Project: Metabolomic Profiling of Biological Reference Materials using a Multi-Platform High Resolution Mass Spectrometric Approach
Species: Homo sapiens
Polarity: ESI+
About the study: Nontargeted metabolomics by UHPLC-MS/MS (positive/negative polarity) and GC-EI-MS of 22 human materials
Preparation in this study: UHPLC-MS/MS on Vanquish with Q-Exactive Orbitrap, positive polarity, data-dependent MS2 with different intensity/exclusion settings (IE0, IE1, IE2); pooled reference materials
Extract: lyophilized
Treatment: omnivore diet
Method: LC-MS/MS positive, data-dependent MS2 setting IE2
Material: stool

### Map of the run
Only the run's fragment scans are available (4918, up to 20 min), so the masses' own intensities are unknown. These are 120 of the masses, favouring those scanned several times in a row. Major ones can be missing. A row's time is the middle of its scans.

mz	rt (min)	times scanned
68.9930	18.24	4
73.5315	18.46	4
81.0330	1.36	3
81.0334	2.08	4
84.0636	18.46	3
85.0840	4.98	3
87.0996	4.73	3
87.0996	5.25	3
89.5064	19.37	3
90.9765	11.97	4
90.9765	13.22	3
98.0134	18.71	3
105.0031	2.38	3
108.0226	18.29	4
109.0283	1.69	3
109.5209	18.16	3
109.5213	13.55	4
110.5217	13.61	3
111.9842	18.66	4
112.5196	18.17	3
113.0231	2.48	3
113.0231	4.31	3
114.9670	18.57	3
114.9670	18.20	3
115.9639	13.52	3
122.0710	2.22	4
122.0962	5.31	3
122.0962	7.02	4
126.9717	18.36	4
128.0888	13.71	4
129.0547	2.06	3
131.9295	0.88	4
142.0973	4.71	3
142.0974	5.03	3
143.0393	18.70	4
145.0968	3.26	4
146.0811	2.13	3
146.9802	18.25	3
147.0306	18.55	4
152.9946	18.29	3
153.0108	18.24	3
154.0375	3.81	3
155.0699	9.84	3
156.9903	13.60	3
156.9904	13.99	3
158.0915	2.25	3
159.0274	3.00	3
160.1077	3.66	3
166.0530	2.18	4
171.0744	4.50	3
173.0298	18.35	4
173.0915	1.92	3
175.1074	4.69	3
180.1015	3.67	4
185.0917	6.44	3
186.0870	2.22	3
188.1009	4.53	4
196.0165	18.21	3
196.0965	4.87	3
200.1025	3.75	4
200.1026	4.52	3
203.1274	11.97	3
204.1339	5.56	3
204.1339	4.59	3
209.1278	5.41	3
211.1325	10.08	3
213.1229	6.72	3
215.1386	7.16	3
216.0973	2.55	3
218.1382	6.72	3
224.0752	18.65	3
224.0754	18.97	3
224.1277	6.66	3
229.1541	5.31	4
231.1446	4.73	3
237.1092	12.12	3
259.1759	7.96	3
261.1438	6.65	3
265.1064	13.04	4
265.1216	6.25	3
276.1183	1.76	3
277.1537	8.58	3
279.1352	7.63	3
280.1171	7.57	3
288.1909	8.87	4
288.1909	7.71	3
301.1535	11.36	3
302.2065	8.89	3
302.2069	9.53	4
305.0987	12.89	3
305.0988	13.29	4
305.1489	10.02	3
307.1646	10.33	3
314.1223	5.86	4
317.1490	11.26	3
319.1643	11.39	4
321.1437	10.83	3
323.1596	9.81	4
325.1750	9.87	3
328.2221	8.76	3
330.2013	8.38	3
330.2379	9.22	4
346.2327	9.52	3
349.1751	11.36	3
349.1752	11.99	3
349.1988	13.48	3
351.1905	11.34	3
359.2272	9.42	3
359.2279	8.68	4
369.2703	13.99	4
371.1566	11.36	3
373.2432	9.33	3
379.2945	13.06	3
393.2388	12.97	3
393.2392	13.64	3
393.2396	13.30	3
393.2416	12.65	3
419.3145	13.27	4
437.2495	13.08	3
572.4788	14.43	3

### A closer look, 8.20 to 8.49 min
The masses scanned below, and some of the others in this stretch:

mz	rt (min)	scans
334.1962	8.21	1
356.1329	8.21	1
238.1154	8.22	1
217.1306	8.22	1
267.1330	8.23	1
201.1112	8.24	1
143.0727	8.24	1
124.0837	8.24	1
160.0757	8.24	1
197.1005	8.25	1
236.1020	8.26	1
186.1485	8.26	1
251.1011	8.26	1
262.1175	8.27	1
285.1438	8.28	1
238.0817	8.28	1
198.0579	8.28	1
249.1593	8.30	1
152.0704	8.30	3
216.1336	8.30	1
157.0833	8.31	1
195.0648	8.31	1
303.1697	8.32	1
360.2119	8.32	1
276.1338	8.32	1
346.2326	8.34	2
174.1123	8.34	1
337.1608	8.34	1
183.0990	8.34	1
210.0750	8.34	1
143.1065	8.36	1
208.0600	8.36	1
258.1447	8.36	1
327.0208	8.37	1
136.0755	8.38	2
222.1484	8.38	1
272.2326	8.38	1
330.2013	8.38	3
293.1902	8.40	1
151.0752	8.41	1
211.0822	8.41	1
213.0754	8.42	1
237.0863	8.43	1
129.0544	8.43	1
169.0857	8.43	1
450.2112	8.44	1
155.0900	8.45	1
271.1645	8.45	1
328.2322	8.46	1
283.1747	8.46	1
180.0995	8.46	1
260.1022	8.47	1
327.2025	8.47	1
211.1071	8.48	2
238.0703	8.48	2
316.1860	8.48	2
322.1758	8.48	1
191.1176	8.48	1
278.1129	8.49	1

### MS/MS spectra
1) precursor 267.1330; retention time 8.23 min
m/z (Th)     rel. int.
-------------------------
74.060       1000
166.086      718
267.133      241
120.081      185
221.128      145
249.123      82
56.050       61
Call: C13H18N2O4, seen as [M+H]+. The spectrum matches H-Thr-Phe-OH, OC(=O)C(Cc1ccccc1)NC(=O)C(N)C(C)O (MSI level 2).
Fragment ions:
  267.133 precursor
  249.123 C13H17N2O3+ loss of H2O
  221.128 C12H17N2O2+ loss of CH2O2
  166.086 C9H12NO2+
  120.081 C8H10N+ phenylalanine immonium
  74.060 C3H8NO+
  56.050 C3H6N+

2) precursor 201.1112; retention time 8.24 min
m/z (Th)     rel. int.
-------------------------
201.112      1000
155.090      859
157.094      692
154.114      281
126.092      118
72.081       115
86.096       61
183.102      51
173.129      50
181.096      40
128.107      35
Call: Ion formula probably C10H17O4+. Possibly formed in the source. Much of the strong signal is not assigned to this ion.

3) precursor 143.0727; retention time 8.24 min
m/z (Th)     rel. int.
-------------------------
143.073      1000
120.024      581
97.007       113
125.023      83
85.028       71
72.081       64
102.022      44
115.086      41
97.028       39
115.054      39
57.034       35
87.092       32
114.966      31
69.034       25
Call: Fragments with one fitting formula: 115.054 C9H7+. Formula: undetermined. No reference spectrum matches.

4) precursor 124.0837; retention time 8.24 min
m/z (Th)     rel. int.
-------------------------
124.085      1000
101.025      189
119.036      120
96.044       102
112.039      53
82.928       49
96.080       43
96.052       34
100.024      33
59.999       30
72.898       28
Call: Mass differences fit C2H4 to 96.052. Formula: undetermined. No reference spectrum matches.

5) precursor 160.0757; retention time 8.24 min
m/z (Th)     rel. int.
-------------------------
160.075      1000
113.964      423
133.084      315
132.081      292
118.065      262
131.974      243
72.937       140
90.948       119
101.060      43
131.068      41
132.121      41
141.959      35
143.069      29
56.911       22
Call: Ion formula C10H10NO+; adduct and structure open.

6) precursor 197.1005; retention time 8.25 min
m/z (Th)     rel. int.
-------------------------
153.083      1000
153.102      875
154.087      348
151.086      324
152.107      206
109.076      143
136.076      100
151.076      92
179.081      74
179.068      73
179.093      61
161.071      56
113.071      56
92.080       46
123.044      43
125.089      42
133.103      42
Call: Fragments with one fitting formula: 113.071 C5H9N2O+. Formula: undetermined. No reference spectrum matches.

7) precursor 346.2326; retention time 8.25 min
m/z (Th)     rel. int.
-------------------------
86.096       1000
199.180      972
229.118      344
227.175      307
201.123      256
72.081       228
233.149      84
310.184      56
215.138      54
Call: C16H32N3O5+; most likely C16H31N3O5 as [M+H]+. No structure assigned.
Fragment ions:
  233.149 C10H21N2O4+
  229.118 C10H17N2O4+
  227.175 C12H23N2O2+
  215.138 C10H19N2O3+
  201.123 C9H17N2O3+
  199.180 C11H23N2O+
  86.096 C5H12N+
  72.081 C4H10N+

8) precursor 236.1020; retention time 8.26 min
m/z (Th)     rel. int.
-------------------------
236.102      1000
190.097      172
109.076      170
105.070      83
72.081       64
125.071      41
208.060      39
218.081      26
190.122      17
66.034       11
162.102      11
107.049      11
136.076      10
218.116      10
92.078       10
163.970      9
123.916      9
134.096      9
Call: Ion formula probably C11H14N3O3+.
Fragment ions:
  236.102 precursor
  190.097 C10H12N3O+ loss of CH2O2
  162.102 C9H12N3+ loss of C2H2O3
  136.076 C8H10NO+
  134.096 C9H12N+
  125.071 C6H9N2O+
  109.076 C6H9N2+
  107.049 C7H7O+
  105.070 C8H9+
  72.081 C4H10N+
  66.034 C4H4N+

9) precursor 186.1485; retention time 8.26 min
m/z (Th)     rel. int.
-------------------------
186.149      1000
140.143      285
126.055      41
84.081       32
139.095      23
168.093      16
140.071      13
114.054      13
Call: C10H20NO2+; most likely C10H19NO2 as [M+H]+. No structure assigned.
Fragment ions:
  186.149 precursor
  140.143 C9H18N+ loss of CH2O2
  114.054 C5H8NO2+ loss of C5H12
  84.081 C5H10N+

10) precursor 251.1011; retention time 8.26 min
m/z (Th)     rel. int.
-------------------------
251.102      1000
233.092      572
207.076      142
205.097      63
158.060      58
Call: C12H15N2O4+; most likely C12H14N2O4 as [M+H]+. No structure assigned.
Fragment ions:
  251.102 precursor
  233.092 C12H13N2O3+ loss of H2O
  207.076 C10H11N2O3+ loss of C2H4O
  205.097 C11H13N2O2+ loss of CH2O2
  158.060 C10H8NO+ loss of C2H7NO3

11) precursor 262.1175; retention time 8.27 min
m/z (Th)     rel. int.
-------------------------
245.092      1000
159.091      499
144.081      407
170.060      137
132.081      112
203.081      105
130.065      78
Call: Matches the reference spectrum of Trp-gly. Formula C13H15N3O3, ion [M+H]+, structure NC(Cc1c[nH]c2ccccc12)C(=O)NCC(=O)O.
Fragment ions:
  245.092 C13H13N2O3+ loss of NH3
  203.081 C11H11N2O2+ loss of C2H5NO
  170.060 C11H8NO+ loss of C2H8N2O2
  159.091 C10H11N2+ tryptophan immonium
  144.081 C10H10N+
  132.081 C9H10N+
  130.065 C9H8N+ indolylmethyl (quinolinium)

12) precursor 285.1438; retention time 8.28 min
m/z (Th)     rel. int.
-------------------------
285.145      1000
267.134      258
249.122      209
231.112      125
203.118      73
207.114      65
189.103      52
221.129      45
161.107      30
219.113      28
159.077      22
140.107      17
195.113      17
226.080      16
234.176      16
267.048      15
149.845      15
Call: C13H21N2O5+; most likely C13H20N2O5 as [M+H]+. No structure assigned.
Fragment ions:
  285.145 precursor
  267.134 C13H19N2O4+ loss of H2O
  249.122 C13H17N2O3+ loss of 2 H2O
  231.112 C13H15N2O2+ loss of 3 H2O
  221.129 C12H17N2O2+ loss of CH2O2 + H2O
  219.113 C12H15N2O2+
  203.118 C12H15N2O+
  195.113 C10H15N2O2+ loss of C3H6O3
  189.103 C11H13N2O+
  161.107 C10H13N2+
  140.107 C8H14NO+

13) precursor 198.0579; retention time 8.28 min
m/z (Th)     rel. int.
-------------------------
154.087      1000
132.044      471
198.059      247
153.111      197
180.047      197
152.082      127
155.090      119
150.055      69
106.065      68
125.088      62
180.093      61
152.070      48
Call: C9H12NO2S+; most likely C9H11NO2S as [M+H]+. No structure assigned.
Candidates for C9H11NO2S [M+H]+, with the chance of each:
  N-(3,4-dimethoxyphenyl)methanethioamide, COc1ccc(NC=S)cc1OC 11%
  something else 89%
Fragment ions:
  198.059 precursor
  180.047 C9H10NOS+ loss of H2O
  154.087 C8H12NO2+ loss of CS
  152.070 C8H10NO2+ loss of CH2S
  150.055 C8H8NO2+ loss of CH4S
  132.044 C8H6NO+
  106.065 C7H8N+ loss of C2H4O2S

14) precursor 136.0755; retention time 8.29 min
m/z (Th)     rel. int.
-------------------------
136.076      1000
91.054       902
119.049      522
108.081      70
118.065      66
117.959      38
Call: Ion formula C8H10NO+; adduct and structure open. Possibly formed in the source.
Fragment ions:
  136.076 precursor
  119.049 C8H7O+ loss of NH3
  118.065 C8H8N+ loss of H2O
  108.081 C7H10N+ loss of CO
  91.054 C7H7+ loss of CH3NO

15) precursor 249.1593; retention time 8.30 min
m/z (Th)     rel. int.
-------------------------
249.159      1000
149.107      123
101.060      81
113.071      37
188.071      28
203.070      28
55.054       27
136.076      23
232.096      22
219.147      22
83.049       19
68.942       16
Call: Ion formula probably C14H21N2O2+.
Fragment ions:
  249.159 precursor
  149.107 C9H13N2+
  136.076 C8H10NO+
  113.071 C5H9N2O+
  101.060 C5H9O2+
  83.049 C5H7O+
  55.054 C4H7+

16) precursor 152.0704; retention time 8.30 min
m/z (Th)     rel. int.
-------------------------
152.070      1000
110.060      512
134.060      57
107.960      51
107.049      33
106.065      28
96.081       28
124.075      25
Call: Ion formula C8H10NO2+; adduct and structure open.
Fragment ions:
  152.070 precursor
  134.060 C8H8NO+ loss of H2O
  124.075 C7H10NO+ loss of CO
  110.060 C6H8NO+ loss of C2H2O
  107.049 C7H7O+ loss of CH3NO
  106.065 C7H8N+ loss of CH2O2
  96.081 C6H10N+ loss of C2O2

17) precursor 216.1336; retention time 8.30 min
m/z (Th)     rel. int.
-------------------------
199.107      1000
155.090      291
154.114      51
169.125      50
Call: Mass differences fit NH3 to 199.107. Tentative formulas, best first: C9H18N3O3+ 0.91. Top candidate: [M+H]+ of C9H17N3O3. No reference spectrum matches.

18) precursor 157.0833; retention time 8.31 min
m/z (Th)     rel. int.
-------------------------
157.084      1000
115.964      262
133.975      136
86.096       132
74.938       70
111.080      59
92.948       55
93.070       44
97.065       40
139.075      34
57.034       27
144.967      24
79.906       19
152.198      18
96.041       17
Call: Formula: undetermined. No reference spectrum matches.

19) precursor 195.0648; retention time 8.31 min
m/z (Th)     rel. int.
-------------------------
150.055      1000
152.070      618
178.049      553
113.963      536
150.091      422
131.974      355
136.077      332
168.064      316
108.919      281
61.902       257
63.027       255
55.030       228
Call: Ion formula C10H11O4+; adduct and structure open. This scan alone may not settle the call. Much of the strong signal is not assigned to this ion.

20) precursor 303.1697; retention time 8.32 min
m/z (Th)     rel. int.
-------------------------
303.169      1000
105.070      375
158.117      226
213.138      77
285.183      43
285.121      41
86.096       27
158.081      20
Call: Ion formula probably C17H23N2O3+.
Fragment ions:
  303.169 precursor
  213.138 C14H17N2+ loss of C3H6O3
  158.117 C8H16NO2+
  158.081 C7H12NO3+
  105.070 C8H9+
  86.096 C5H12N+

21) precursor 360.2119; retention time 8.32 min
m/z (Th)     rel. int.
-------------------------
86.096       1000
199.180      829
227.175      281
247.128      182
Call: C16H30N3O6+; most likely C16H29N3O6 as [M+H]+. No structure assigned.
Candidates for C16H29N3O6 [M+H]+, with the chance of each:
  Ile-Ile-Asp, CCC(C)C(N)C(=O)NC(C(=O)NC(CC(=O)O)C(=O)O)C(C)CC 11%
  Ile-Leu-Asp, CCC(C)C(N)C(=O)NC(CC(C)C)C(=O)NC(CC(=O)O)C(=O)O 9%
  Leu-Ile-Asp, CCC(C)C(NC(=O)C(N)CC(C)C)C(=O)NC(CC(=O)O)C(=O)O 8%
  Leu-Leu-Asp, CC(C)CC(N)C(=O)NC(CC(C)C)C(=O)NC(CC(=O)O)C(=O)O 6%
  something else 66%
Fragment ions:
  247.128 C10H19N2O5+
  227.175 C12H23N2O2+
  199.180 C11H23N2O+
  86.096 C5H12N+

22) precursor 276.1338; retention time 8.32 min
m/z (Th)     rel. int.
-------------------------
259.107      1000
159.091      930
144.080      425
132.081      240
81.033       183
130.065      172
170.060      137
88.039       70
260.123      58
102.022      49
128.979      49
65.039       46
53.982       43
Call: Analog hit: Trp-gly | NC(Cc1c[nH]c2ccccc12)C(=O)NCC(=O)O | [M+H]+ | delta +14.0157 | +CH2. So [M+H]+ of C14H17N3O3. Most simply one more CH2 (methylated form or homolog), position undetermined.
Fragment ions:
  259.107 C14H15N2O3+ loss of NH3
  170.060 C11H8NO+
  159.091 C10H11N2+
  144.080 C10H10N+
  132.081 C9H10N+
  130.065 C9H8N+
  88.039 C3H6NO2+

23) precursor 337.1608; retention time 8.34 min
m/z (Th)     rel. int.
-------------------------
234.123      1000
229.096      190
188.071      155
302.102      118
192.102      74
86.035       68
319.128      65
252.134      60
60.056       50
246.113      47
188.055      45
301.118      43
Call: Formula: undetermined. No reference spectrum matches.

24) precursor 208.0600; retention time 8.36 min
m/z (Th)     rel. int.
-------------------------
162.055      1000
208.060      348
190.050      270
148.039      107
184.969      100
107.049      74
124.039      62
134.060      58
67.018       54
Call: C10H10NO4+; most likely C10H9NO4 as [M+H]+. No structure assigned.
Candidates for C10H9NO4 [M+H]+, with the chance of each:
  2-(6-hydroxy-2-oxo-1,3-dihydroindol-3-yl)acetic acid, O=C(O)CC1C(=O)Nc2cc(O)ccc21 8%
  2-(7-hydroxy-2-oxo-1,3-dihydroindol-3-yl)acetic acid, O=C(O)CC1C(=O)Nc2c(O)cccc21 7%
  2-(5-hydroxy-2-oxo-1,3-dihydroindol-3-yl)acetic acid, O=C(O)CC1C(=O)Nc2ccc(O)cc21 (in silico) 5%
  something else 80%
Fragment ions:
  208.060 precursor
  190.050 C10H8NO3+ loss of H2O
  162.055 C9H8NO2+ loss of CH2O2
  148.039 C8H6NO2+ loss of C2H4O2
  134.060 C8H8NO+ loss of C2H2O3
  124.039 C6H6NO2+ loss of C4H4O2
  107.049 C7H7O+
  67.018 C4H3O+

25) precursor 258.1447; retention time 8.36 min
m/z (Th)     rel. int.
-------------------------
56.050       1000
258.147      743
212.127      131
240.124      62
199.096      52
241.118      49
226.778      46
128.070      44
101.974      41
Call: Tentative formulas, best first: C11H20N3O4+ 0.89. Top candidate: [M+H]+ of C11H19N3O4. If C11H20N3O4+: assigned ions: 241.118 C11H17N2O4+, 199.096 C10H15O4+, 128.070 C6H10NO2+, 56.050 C3H6N+. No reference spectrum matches.

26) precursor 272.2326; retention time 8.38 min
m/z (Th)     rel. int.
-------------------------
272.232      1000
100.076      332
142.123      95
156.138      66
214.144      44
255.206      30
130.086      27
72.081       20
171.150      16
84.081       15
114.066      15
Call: C14H30N3O2+; most likely C14H29N3O2 as [M+H]+. No structure assigned.
Candidates for C14H29N3O2 [M+H]+, with the chance of each:
  CCCCC(=O)NCCCCNCCCNC(C)=O (in silico) 16%
  CCCCC(=O)NCCCNCCCCNC(C)=O (in silico) 5%
  something else 79%
Fragment ions:
  272.232 precursor
  255.206 C14H27N2O2+ loss of NH3
  171.150 C9H19N2O+
  156.138 C9H18NO+
  142.123 C8H16NO+
  130.086 C6H12NO2+
  114.066 C4H8N3O+
  100.076 C5H10NO+
  84.081 C5H10N+
  72.081 C4H10N+

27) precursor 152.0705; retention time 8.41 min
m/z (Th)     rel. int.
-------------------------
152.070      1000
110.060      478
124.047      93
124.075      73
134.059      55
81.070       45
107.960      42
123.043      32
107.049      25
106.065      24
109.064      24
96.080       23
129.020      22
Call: Ion formula C8H10NO2+; adduct and structure open.
Fragment ions:
  152.070 precursor
  134.059 C8H8NO+ loss of H2O
  124.075 C7H10NO+ loss of CO
  123.043 C7H7O2+ loss of CH3N
  110.060 C6H8NO+ loss of C2H2O
  109.064 C7H9O+ loss of HNCO
  107.049 C7H7O+ loss of CH3NO
  106.065 C7H8N+ loss of CH2O2
  96.080 C6H10N+ loss of C2O2
  81.070 C6H9+ loss of C2HNO2

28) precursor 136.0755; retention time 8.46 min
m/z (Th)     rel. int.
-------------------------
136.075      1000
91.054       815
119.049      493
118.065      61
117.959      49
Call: Ion formula C8H10NO+; adduct and structure open.
Fragment ions:
  136.075 precursor
  119.049 C8H7O+ loss of NH3
  118.065 C8H8N+ loss of H2O
  91.054 C7H7+ loss of CH3NO

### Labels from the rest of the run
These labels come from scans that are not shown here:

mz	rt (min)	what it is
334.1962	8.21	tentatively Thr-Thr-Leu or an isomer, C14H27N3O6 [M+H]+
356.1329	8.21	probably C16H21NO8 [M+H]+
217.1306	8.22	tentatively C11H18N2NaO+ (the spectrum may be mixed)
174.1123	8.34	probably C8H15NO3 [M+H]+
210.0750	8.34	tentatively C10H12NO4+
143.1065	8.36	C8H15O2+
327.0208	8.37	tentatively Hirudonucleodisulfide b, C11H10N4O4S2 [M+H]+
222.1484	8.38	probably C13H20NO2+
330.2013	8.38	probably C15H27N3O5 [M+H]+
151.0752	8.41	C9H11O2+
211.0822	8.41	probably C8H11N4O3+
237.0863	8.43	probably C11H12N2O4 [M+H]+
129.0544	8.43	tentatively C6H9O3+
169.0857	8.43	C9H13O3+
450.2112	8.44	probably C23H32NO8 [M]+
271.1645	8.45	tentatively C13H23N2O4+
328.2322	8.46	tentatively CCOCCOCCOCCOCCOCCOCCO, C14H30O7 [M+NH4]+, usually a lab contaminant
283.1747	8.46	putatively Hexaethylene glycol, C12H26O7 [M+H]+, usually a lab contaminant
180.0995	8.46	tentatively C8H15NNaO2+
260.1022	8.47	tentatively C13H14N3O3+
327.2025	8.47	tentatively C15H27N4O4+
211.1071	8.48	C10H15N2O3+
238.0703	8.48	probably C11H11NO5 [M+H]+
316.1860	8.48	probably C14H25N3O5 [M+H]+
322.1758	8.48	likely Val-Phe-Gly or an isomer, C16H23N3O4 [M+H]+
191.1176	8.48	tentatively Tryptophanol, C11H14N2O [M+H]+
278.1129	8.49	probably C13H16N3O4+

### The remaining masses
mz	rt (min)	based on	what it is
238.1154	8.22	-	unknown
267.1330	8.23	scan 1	putatively H-Thr-Phe-OH, C13H18N2O4 [M+H]+
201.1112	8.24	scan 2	tentatively C10H17O4+ (the spectrum may be mixed)
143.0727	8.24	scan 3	unknown
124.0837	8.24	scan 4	unknown
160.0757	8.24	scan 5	probably C10H10NO+
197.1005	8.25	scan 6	unknown
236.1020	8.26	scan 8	tentatively C11H14N3O3+
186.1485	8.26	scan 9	probably C10H19NO2 [M+H]+
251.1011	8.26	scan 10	probably C12H14N2O4 [M+H]+
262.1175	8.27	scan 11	putatively Trp-gly, C13H15N3O3 [M+H]+
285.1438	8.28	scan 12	probably C13H20N2O5 [M+H]+
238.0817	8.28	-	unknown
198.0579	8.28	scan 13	probably C9H11NO2S [M+H]+
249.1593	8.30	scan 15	tentatively C14H21N2O2+
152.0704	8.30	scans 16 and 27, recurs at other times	C8H10NO2+ (perhaps background, or a peak's tail)
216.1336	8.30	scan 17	unknown
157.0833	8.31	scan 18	unknown
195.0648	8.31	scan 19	probably C10H11O4+ (the spectrum may be mixed)
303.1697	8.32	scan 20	tentatively C17H23N2O3+
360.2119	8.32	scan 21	probably C16H29N3O6 [M+H]+
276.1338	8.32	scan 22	probably C14H17N3O3 [M+H]+
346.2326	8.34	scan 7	probably C16H31N3O5 [M+H]+
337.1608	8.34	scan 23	unknown
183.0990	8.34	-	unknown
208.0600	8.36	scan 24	probably C10H9NO4 [M+H]+
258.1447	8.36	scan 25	unknown
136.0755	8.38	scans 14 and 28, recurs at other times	C8H10NO+ (perhaps background, or a peak's tail)
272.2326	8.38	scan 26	probably C14H29N3O2 [M+H]+
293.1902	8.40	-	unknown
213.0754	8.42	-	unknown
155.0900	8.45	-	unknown